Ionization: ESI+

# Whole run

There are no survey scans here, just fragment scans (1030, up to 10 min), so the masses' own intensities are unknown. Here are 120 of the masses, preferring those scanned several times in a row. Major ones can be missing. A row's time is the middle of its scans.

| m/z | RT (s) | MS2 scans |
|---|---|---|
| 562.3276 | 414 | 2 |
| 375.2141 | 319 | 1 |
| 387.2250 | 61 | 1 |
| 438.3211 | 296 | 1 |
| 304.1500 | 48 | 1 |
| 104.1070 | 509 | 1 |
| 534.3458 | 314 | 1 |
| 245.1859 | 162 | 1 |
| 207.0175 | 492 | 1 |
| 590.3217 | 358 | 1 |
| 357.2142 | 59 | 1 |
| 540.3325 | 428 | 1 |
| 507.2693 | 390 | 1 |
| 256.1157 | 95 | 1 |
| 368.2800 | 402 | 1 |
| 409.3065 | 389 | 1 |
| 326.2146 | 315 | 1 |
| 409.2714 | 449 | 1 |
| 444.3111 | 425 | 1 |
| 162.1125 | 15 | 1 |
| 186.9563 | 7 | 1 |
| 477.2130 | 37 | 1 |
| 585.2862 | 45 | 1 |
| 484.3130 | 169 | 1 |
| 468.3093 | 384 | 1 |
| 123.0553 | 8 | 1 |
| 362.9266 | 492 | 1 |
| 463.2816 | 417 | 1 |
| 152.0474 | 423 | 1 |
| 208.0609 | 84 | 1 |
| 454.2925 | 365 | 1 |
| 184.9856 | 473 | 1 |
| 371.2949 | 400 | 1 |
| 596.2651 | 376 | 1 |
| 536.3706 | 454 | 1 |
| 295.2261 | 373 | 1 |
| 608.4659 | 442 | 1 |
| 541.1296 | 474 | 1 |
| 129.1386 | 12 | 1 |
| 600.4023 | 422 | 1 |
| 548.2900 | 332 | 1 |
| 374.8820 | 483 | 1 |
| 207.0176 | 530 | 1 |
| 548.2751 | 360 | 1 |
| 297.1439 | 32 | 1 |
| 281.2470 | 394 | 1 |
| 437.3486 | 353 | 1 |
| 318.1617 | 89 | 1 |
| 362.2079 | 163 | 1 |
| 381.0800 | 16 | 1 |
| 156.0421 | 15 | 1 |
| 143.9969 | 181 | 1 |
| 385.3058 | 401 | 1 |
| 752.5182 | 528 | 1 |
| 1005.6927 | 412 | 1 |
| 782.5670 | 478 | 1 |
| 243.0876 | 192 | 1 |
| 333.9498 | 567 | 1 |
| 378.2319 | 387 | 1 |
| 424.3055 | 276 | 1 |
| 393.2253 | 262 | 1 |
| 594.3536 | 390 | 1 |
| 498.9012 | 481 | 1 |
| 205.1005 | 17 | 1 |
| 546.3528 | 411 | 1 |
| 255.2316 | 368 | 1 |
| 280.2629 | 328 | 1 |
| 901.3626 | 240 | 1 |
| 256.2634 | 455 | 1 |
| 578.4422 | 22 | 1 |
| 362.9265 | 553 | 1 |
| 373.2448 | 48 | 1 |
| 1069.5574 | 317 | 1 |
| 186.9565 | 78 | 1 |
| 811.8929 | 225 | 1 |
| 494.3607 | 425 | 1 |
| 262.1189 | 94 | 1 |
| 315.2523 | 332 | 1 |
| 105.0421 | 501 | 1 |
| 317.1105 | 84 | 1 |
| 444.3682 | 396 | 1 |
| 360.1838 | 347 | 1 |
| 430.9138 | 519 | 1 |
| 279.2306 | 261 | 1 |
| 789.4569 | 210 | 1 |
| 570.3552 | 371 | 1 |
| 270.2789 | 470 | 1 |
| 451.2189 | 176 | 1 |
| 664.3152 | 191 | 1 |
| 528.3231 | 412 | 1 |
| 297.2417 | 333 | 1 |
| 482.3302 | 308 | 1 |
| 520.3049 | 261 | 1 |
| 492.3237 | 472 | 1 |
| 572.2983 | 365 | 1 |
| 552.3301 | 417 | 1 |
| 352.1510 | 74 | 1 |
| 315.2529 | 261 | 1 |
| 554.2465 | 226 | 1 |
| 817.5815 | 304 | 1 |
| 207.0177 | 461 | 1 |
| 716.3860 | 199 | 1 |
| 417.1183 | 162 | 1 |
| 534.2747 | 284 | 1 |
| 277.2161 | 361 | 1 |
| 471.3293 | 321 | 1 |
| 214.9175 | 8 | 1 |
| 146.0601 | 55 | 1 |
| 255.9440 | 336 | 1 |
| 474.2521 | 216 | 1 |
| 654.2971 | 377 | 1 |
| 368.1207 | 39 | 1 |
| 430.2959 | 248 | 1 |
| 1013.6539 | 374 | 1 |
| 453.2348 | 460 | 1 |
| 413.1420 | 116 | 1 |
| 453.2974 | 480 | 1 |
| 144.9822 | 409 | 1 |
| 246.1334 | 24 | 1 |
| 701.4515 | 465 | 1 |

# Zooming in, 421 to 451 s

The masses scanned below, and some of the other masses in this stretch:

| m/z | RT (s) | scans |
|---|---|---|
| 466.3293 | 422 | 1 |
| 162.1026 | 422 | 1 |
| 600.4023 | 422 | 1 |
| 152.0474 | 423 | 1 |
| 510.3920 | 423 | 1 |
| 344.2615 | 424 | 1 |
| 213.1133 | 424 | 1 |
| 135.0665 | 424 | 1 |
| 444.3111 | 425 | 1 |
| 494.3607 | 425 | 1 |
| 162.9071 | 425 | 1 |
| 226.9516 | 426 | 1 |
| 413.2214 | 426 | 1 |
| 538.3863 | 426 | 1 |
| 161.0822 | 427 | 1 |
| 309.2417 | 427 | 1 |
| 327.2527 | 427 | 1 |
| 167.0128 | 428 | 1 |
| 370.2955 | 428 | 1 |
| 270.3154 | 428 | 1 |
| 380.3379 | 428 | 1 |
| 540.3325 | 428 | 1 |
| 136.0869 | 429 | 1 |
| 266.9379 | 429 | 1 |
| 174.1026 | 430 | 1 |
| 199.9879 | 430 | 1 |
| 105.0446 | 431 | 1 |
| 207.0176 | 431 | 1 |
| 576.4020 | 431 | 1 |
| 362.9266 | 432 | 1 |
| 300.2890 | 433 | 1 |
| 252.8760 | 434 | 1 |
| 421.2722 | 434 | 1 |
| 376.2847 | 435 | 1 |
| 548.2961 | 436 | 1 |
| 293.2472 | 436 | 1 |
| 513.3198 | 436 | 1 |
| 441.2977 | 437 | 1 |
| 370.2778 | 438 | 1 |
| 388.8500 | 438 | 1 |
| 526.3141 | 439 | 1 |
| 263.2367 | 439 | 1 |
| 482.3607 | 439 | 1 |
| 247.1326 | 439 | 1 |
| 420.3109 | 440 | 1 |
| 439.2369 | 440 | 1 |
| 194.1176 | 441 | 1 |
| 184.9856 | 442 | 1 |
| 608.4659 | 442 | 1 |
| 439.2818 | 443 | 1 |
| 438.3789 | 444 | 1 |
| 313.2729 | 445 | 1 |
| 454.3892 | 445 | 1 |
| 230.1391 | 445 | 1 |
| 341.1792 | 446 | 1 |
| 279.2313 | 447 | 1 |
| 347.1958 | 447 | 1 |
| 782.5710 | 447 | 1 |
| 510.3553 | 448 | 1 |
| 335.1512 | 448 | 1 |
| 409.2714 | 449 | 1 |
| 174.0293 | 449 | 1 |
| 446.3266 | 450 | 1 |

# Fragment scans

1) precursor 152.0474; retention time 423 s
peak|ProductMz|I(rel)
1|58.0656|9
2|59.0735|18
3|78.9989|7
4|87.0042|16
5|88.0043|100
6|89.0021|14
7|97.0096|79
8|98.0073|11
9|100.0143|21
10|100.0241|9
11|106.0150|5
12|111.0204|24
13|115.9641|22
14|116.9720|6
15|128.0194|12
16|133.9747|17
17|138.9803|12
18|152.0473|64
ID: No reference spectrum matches. No confident formula. Low-mass fragments fit 58.0656 C3H8N+.

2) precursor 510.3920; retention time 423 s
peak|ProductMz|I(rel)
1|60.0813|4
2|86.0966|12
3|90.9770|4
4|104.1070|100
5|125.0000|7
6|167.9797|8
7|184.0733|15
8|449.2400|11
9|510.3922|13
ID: C26H57NO6P+; most likely C26H56NO6P as [M+H]+. No structure assigned. Class: Glycerophospholipids.
Fragment ions:
- 86.0966: C5H12N+
- 104.1070: C5H14NO+
- 125.0000: C2H6O4P+
- 184.0733: C5H15NO4P+
- 510.3922: C26H57NO6P+ precursor

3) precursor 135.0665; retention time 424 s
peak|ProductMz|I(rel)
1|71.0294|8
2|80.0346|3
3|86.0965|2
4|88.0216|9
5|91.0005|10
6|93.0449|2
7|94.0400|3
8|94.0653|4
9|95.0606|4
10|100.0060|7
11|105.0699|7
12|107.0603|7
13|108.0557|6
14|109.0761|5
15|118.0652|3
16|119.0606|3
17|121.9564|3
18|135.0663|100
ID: Ion formula probably C6H7N4+.

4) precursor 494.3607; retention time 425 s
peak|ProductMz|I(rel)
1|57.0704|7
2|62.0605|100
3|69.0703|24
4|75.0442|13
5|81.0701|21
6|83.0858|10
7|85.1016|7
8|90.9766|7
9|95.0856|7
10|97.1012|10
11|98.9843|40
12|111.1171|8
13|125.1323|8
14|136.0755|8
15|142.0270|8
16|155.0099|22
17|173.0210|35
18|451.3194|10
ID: A weak lead: LPE O-20:1, C25H52NO6P, [M+H]+.
Fragment ions:
- 57.0704: C4H9+
- 62.0605: C2H8NO+
- 69.0703: C5H9+
- 75.0442: C3H7O2+
- 81.0701: C6H9+
- 83.0858: C6H11+
- 85.1016: C6H13+
- 95.0856: C7H11+
- 97.1012: C7H13+
- 98.9843: H4O4P+
- 111.1171: C8H15+
- 125.1323: C9H17+
- 136.0755: C8H10NO+
- 142.0270: C2H9NO4P+
- 155.0099: C3H8O5P+
- 173.0210: C3H10O6P+
- 451.3194: C23H48O6P+ loss of C2H5N

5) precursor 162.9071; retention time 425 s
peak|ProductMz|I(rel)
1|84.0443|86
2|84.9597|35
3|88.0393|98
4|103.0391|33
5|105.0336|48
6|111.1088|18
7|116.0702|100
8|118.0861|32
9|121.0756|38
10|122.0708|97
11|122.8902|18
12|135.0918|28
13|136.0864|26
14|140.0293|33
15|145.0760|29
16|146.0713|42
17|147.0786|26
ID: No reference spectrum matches. No confident formula.

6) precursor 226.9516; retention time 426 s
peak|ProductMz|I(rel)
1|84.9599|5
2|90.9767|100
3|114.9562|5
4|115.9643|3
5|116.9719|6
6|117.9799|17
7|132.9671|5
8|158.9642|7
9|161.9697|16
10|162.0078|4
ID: Likely salt cluster ion.

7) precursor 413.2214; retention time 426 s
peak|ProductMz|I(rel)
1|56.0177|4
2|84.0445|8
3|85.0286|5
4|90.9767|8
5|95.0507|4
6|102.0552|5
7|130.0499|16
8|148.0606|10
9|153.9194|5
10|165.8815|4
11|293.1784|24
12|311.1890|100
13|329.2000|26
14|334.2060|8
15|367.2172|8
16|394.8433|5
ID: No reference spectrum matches. Tentative formulas, best first: C19H33N4O4S+, score 0.34. Low-mass fragments fit 148.0606 C5H10NO4+, 130.0499 C5H8NO3+, 102.0552 C4H8NO2+, 85.0286 C4H5O2+, 84.0445 C4H6NO+.

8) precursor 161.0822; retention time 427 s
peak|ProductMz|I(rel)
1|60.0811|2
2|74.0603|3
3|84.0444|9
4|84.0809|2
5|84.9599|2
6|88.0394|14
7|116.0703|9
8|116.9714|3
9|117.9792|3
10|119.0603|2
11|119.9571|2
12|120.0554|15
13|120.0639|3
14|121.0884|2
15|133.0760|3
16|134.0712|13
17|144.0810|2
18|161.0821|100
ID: Ion formula probably C8H9N4+.

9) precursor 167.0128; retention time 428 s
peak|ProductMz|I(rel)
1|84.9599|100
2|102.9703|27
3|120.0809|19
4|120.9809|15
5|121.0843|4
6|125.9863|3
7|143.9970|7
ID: Reads as calcium adduct ion (CaC5H7N2O2+).

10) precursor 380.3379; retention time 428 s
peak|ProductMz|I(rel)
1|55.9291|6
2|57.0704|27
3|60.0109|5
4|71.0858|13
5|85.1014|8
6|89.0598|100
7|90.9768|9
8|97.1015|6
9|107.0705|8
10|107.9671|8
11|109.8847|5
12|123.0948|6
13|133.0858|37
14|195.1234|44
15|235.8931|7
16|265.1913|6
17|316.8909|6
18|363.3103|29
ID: [M+NH4]+ of C20H42O5; a weak lead is 3,6,9,12-Tetraoxatetracosan-1-ol, CCCCCCCCCCCCOCCOCCOCCOCCO or something close to it. Class: Organooxygen compounds.
Fragment ions:
- 57.0704: C4H9+
- 71.0858: C5H11+
- 85.1014: C6H13+
- 97.1015: C7H13+
- 107.0705: C4H11O3+
- 195.1234: C8H19O5+ loss of C12H27N
- 363.3103: C20H43O5+ loss of NH3

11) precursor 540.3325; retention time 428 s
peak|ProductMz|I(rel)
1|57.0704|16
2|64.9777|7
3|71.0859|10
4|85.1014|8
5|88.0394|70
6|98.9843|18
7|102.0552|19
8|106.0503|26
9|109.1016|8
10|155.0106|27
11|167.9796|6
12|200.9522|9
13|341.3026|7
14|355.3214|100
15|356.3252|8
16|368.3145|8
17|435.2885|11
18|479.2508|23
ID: A weak lead: LPS 19:0, C25H50NO9P, [M+H]+.
Fragment ions:
- 57.0704: C4H9+
- 71.0859: C5H11+
- 85.1014: C6H13+
- 88.0394: C3H6NO2+
- 98.9843: H4O4P+
- 102.0552: C4H8NO2+
- 106.0503: C3H8NO3+
- 109.1016: C8H13+
- 155.0106: C3H8O5P+
- 355.3214: C22H43O3+ loss of C3H8NO6P
- 435.2885: C22H44O6P+ loss of C3H7NO3

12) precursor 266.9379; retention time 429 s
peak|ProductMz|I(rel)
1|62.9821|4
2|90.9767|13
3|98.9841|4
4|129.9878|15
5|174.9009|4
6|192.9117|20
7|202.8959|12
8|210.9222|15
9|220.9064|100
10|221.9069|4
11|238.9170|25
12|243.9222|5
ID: Likely inorganic or metal-containing ion.

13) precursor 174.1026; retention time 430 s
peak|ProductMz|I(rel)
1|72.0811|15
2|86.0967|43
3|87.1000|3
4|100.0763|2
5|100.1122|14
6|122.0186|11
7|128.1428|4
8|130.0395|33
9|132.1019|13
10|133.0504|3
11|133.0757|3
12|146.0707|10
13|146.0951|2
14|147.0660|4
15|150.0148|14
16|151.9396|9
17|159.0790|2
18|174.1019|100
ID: Ion formula probably C10H12N3+. This scan alone may not settle the call.

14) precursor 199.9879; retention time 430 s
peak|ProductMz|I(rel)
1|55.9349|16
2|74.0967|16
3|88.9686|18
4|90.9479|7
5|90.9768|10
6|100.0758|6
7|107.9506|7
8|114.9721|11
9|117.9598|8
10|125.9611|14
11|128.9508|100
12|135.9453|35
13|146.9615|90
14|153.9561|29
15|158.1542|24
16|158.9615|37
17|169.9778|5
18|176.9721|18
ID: Likely inorganic or metal-containing ion.

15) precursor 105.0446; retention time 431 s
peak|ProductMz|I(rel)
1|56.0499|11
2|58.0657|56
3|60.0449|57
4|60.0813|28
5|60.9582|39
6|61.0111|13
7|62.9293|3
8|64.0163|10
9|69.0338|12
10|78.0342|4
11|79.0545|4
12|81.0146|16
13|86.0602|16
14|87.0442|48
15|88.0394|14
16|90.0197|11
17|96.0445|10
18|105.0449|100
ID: Ion formula probably C6H5N2+. This ion alone may not settle the call.

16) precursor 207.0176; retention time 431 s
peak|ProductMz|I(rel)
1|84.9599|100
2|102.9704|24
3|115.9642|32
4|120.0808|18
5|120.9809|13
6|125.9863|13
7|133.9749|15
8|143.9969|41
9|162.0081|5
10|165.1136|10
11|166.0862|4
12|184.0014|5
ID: Likely inorganic or metal-containing ion.

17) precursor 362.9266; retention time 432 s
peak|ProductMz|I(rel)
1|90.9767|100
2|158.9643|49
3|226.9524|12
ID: Likely salt cluster ion.

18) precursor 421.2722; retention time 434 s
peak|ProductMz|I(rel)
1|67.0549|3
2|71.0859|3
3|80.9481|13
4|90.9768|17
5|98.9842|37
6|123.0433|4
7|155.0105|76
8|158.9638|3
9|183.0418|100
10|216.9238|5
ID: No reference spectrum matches. Tentative formulas, best first: C21H42O6P+, score 0.34.

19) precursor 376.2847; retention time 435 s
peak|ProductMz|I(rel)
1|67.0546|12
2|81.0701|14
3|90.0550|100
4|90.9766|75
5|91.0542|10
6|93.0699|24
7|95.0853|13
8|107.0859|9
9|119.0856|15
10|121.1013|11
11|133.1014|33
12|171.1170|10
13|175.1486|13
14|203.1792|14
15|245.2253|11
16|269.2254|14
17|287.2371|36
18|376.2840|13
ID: A weak lead: FA 20:4 amide of alanine, C23H37NO3, [M+H]+.
Fragment ions:
- 67.0546: C5H7+
- 81.0701: C6H9+
- 90.0550: C3H8NO2+
- 91.0542: C7H7+
- 93.0699: C7H9+
- 95.0853: C7H11+
- 107.0859: C8H11+
- 119.0856: C9H11+
- 121.1013: C9H13+
- 133.1014: C10H13+
- 171.1170: C13H15+
- 175.1486: C13H19+
- 203.1792: C15H23+ loss of C8H15NO3
- 269.2254: C20H29+ loss of C3H9NO3
- 287.2371: C20H31O+ loss of C3H7NO2
- 376.2840: C23H38NO3+ precursor

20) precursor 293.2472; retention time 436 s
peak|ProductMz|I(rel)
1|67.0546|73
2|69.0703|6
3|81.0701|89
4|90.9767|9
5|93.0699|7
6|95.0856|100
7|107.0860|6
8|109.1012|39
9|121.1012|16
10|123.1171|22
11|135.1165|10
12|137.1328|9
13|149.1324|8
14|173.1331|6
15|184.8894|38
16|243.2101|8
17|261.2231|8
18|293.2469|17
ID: A weak lead: FA 18:3 methyl ester, C19H32O2, [M+H]+.
Fragment ions:
- 67.0546: C5H7+
- 69.0703: C5H9+
- 81.0701: C6H9+
- 93.0699: C7H9+
- 95.0856: C7H11+ loss of C12H22O2
- 107.0860: C8H11+ loss of C11H22O2
- 109.1012: C8H13+ loss of C11H20O2
- 121.1012: C9H13+ loss of C10H20O2
- 123.1171: C9H15+ loss of C10H18O2
- 135.1165: C10H15+ loss of C9H18O2
- 137.1328: C10H17+ loss of C9H16O2
- 149.1324: C11H17+ loss of C8H16O2
- 243.2101: C18H27+
- 293.2469: C19H33O2+ precursor

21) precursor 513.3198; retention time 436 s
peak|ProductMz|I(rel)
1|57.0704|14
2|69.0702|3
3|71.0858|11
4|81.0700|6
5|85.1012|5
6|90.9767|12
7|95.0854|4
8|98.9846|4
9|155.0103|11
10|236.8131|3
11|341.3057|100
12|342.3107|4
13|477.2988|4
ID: Likely the lipid LPG 18:0 (C24H49O9P, [M+H]+).
Fragment ions:
- 57.0704: C4H9+
- 71.0858: C5H11+
- 81.0700: C6H9+
- 85.1012: C6H13+
- 95.0854: C7H11+
- 98.9846: H4O4P+
- 155.0103: C3H8O5P+
- 341.3057: C21H41O3+ loss of C3H9O6P

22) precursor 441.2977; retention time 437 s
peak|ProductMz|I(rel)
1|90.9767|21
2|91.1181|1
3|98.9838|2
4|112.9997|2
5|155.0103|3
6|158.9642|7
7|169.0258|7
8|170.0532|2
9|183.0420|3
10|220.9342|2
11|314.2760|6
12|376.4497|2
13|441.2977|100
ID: Composition C26H42NaO4+; not identified further. This ion alone may not settle the call.

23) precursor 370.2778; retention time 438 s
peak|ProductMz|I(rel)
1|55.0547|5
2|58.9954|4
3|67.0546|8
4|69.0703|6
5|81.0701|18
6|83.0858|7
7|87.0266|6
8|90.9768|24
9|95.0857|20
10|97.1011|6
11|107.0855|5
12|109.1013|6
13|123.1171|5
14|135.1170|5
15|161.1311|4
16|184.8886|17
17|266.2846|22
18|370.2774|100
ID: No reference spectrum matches. No confident formula. Low-mass fragments fit 135.1170 C10H15+, 123.1171 C9H15+, 109.1013 C8H13+, 107.0855 C8H11+, 97.1011 C7H13+, 95.0857 C7H11+, 83.0858 C6H11+, 81.0701 C6H9+, 69.0703 C5H9+, 67.0546 C5H7+, 55.0547 C4H7+.

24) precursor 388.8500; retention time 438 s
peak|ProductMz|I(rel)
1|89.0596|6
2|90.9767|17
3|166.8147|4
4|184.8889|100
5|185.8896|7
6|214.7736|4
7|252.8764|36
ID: Likely inorganic or metal-containing ion.

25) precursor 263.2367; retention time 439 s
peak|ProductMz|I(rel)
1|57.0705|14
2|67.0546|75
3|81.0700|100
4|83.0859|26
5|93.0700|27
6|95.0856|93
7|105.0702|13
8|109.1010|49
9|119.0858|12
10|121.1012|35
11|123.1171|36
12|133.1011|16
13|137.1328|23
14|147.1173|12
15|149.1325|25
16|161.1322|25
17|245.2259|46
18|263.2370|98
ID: Composition C18H31O+; not identified further. Class: Fatty Acyls.
Fragment ions:
- 57.0705: C4H9+
- 67.0546: C5H7+ loss of C13H24O
- 81.0700: C6H9+ loss of C12H22O
- 83.0859: C6H11+ loss of C12H20O
- 93.0700: C7H9+ loss of C11H22O
- 95.0856: C7H11+ loss of C11H20O
- 105.0702: C8H9+ loss of C10H22O
- 109.1010: C8H13+ loss of C10H18O
- 119.0858: C9H11+ loss of C9H20O
- 121.1012: C9H13+ loss of C9H18O
- 123.1171: C9H15+ loss of C9H16O
- 133.1011: C10H13+ loss of C8H18O
- 137.1328: C10H17+ loss of C8H14O
- 147.1173: C11H15+ loss of C7H16O
- 149.1325: C11H17+ loss of C7H14O
- 161.1322: C12H17+ loss of C6H14O
- 245.2259: C18H29+ loss of H2O
- 263.2370: C18H31O+ precursor

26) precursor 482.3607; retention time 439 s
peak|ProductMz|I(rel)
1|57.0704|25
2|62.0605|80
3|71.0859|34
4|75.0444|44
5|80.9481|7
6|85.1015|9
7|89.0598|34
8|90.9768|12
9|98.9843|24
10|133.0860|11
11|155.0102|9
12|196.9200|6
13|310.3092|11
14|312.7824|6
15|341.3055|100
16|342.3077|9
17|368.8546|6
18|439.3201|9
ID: Likely the lipid LPE O-19:0 (C24H52NO6P, [M+H]+).
Fragment ions:
- 57.0704: C4H9+
- 62.0605: C2H8NO+
- 71.0859: C5H11+
- 75.0444: C3H7O2+
- 85.1015: C6H13+
- 98.9843: H4O4P+
- 155.0102: C3H8O5P+
- 341.3055: C21H41O3+
- 439.3201: C22H48O6P+ loss of C2H5N

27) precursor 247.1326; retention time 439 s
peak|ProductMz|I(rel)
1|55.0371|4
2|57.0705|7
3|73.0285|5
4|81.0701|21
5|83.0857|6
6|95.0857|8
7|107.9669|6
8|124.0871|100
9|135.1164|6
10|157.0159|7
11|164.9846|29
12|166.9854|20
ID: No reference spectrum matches. No confident formula. Low-mass fragments fit 135.1164 C10H15+, 124.0871 C6H10N3+, 95.0857 C7H11+, 83.0857 C6H11+, 81.0701 C6H9+, 57.0705 C4H9+.

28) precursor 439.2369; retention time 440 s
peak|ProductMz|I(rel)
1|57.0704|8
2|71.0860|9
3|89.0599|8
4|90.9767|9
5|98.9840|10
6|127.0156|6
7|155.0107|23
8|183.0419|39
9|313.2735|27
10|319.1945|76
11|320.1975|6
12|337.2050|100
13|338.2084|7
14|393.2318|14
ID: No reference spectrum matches. Tentative formulas, best first: C20H41O6P2+, score 0.24. Mass differences fit CH2O2 to 393.2318. Low-mass fragments fit 89.0599 C4H9O2+, 71.0860 C5H11+, 57.0704 C4H9+.

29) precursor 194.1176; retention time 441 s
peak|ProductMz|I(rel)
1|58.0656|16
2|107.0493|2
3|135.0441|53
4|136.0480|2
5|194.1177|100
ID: Tentatively (4-carboxyphenyl)methyl-trimethylazanium, C[N+](C)(C)Cc1ccc(C(=O)O)cc1 (C11H16NO2, [M]+).
Candidates for C11H16NO2 [M]+, with the chance of each:
- (4-carboxyphenyl)methyl-trimethylazanium, C[N+](C)(C)Cc1ccc(C(=O)O)cc1: 58%
- (3-carboxyphenyl)methyl-trimethylazanium, C[N+](C)(C)Cc1cccc(C(=O)O)c1: 6%
- something else: 36%
Fragment ions:
- 58.0656: C3H8N+ loss of C8H8O2
- 107.0493: C7H7O+ loss of C4H9NO
- 135.0441: C8H7O2+ loss of C3H9N
- 194.1177: C11H16NO2+ precursor

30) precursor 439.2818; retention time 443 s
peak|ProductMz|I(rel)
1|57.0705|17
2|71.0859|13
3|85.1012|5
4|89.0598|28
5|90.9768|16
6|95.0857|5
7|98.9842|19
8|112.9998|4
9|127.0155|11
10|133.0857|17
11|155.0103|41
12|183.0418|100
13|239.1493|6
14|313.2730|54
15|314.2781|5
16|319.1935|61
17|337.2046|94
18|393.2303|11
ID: [M+H]+ of C21H43O7P; a weak lead is CCCCCCCCCCCCCCCC(=O)OCC(O)COP(=O)(O)OCC or something close to it. Class: Glycerophospholipids.
Fragment ions:
- 57.0705: C4H9+
- 71.0859: C5H11+
- 85.1012: C6H13+
- 89.0598: C4H9O2+
- 95.0857: C7H11+
- 98.9842: H4O4P+
- 112.9998: CH6O4P+
- 127.0155: C2H8O4P+
- 133.0857: C6H13O3+
- 155.0103: C3H8O5P+
- 183.0418: C5H12O5P+
- 313.2730: C19H37O3+ loss of C2H7O4P

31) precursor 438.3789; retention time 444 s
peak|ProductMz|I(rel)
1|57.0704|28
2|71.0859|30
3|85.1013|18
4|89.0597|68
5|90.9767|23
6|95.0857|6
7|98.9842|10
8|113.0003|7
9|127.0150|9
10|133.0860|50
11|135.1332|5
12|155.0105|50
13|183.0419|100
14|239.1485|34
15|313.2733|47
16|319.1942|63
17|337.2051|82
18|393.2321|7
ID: Composition C23H52NO6+; not identified further. This scan alone may not settle the call. Much of the strong signal is not assigned to this ion.

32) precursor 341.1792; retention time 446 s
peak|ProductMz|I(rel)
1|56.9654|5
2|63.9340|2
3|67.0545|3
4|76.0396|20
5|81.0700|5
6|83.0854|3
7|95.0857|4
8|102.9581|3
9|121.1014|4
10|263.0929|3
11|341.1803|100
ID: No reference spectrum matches. No confident formula. Low-mass fragments fit 121.1014 C9H13+, 95.0857 C7H11+, 83.0854 C6H11+, 81.0700 C6H9+, 76.0396 C2H6NO2+, 67.0545 C5H7+.

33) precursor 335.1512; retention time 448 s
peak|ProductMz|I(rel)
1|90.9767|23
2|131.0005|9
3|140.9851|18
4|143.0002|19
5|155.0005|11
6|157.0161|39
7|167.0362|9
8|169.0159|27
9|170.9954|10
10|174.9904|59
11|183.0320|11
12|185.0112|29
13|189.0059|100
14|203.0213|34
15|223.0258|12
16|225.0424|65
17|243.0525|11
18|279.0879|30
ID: Reads as nickel adduct ion (NiC16H27N3O+).

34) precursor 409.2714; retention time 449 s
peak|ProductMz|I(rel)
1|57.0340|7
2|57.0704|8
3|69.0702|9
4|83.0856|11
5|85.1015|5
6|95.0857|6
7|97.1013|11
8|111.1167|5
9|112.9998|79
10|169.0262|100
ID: C20H42O6P+; most likely C20H41O6P as [M+H]+. No structure assigned.
Candidates for C20H41O6P [M+H]+, with the chance of each:
- CCCCCCCCCCCCCCCC1OCC(COP(=O)(O)OC)O1 (in silico): 19%
- something else: 81%
Fragment ions:
- 57.0340: C3H5O+
- 57.0704: C4H9+
- 69.0702: C5H9+
- 83.0856: C6H11+
- 85.1015: C6H13+
- 95.0857: C7H11+
- 97.1013: C7H13+
- 111.1167: C8H15+
- 112.9998: CH6O4P+
- 169.0262: C4H10O5P+

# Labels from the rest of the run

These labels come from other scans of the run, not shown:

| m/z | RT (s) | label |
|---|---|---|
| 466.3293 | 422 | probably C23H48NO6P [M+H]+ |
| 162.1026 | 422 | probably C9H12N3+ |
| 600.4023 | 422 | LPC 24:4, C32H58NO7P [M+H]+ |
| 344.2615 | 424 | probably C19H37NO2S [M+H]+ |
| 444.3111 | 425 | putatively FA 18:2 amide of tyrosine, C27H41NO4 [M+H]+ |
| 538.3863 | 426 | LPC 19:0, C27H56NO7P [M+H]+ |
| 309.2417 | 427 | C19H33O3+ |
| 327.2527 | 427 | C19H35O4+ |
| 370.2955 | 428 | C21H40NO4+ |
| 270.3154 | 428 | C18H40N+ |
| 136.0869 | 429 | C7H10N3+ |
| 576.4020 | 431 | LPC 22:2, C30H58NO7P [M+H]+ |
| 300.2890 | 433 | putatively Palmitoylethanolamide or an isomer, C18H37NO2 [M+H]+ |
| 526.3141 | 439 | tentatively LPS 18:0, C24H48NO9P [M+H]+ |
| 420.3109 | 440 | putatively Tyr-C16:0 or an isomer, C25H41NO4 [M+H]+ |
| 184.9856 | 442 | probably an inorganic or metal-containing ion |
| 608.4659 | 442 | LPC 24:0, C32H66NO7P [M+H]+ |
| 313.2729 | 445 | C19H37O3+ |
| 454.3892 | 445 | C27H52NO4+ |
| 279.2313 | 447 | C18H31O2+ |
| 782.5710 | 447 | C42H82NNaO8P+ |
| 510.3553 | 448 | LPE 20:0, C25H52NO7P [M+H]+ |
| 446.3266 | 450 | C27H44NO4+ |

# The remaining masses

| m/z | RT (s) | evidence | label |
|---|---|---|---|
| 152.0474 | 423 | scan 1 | not assigned |
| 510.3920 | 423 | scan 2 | probably C26H56NO6P [M+H]+ |
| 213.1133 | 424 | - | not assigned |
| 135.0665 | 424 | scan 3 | tentatively C6H7N4+ |
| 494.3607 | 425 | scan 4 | tentatively LPE O-20:1, C25H52NO6P [M+H]+ |
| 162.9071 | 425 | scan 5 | not assigned |
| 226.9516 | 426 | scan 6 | probably a salt cluster ion |
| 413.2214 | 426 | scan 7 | not assigned |
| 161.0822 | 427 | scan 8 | tentatively C8H9N4+ |
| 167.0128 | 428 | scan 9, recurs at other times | probably a calcium adduct ion (perhaps background, or a peak's tail) |
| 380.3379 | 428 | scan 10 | tentatively 3,6,9,12-Tetraoxatetracosan-1-ol or an isomer, C20H42O5 [M+NH4]+, usually a lab contaminant |
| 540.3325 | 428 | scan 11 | tentatively LPS 19:0, C25H50NO9P [M+H]+ |
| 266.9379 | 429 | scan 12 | probably an inorganic or metal-containing ion |
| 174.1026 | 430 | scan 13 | tentatively C10H12N3+ |
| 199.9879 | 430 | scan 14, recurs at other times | probably an inorganic or metal-containing ion (perhaps background, or a peak's tail) |
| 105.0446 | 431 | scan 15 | tentatively C6H5N2+ |
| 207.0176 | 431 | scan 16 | probably an inorganic or metal-containing ion |
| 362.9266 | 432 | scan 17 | probably a salt cluster ion |
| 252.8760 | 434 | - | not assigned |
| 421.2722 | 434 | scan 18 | not assigned |
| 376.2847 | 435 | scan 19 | tentatively FA 20:4 amide of alanine, C23H37NO3 [M+H]+ |
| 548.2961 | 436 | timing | probably [M+Na]+ of the molecule that gives 526.3141 (tentatively LPS 18:0) |
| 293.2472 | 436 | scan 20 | tentatively FA 18:3 methyl ester, C19H32O2 [M+H]+ |
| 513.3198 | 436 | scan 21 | likely LPG 18:0, C24H49O9P [M+H]+ |
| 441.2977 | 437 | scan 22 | probably C26H42NaO4+ |
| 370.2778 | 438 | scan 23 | not assigned |
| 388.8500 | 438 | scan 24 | probably an inorganic or metal-containing ion |
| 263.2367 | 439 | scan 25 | C18H31O+ |
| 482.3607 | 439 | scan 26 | likely LPE O-19:0, C24H52NO6P [M+H]+ |
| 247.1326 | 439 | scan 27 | not assigned |
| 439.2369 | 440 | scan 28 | not assigned |
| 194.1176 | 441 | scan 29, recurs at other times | tentatively (4-carboxyphenyl)methyl-trimethylazanium, C11H16NO2 [M]+, usually a lab contaminant (perhaps background, or a peak's tail) |
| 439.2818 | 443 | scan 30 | tentatively CCCCCCCCCCCCCCCC(=O)OCC(O)COP(=O)(O)OCC or an isomer, C21H43O7P [M+H]+ |
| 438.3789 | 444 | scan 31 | probably C23H52NO6+ (the spectrum may be mixed) |
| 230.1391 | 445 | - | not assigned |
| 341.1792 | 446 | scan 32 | not assigned |
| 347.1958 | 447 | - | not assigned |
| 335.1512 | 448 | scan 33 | probably a nickel adduct ion |
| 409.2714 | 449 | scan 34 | probably C20H41O6P [M+H]+ |
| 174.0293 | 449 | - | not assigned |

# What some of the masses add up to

- At 439 s, 2 masses probably come from one molecule, tentatively LPS 18:0 (C24H48NO9P): 526.3141 [M+H]+ and 548.2961 [M+Na]+.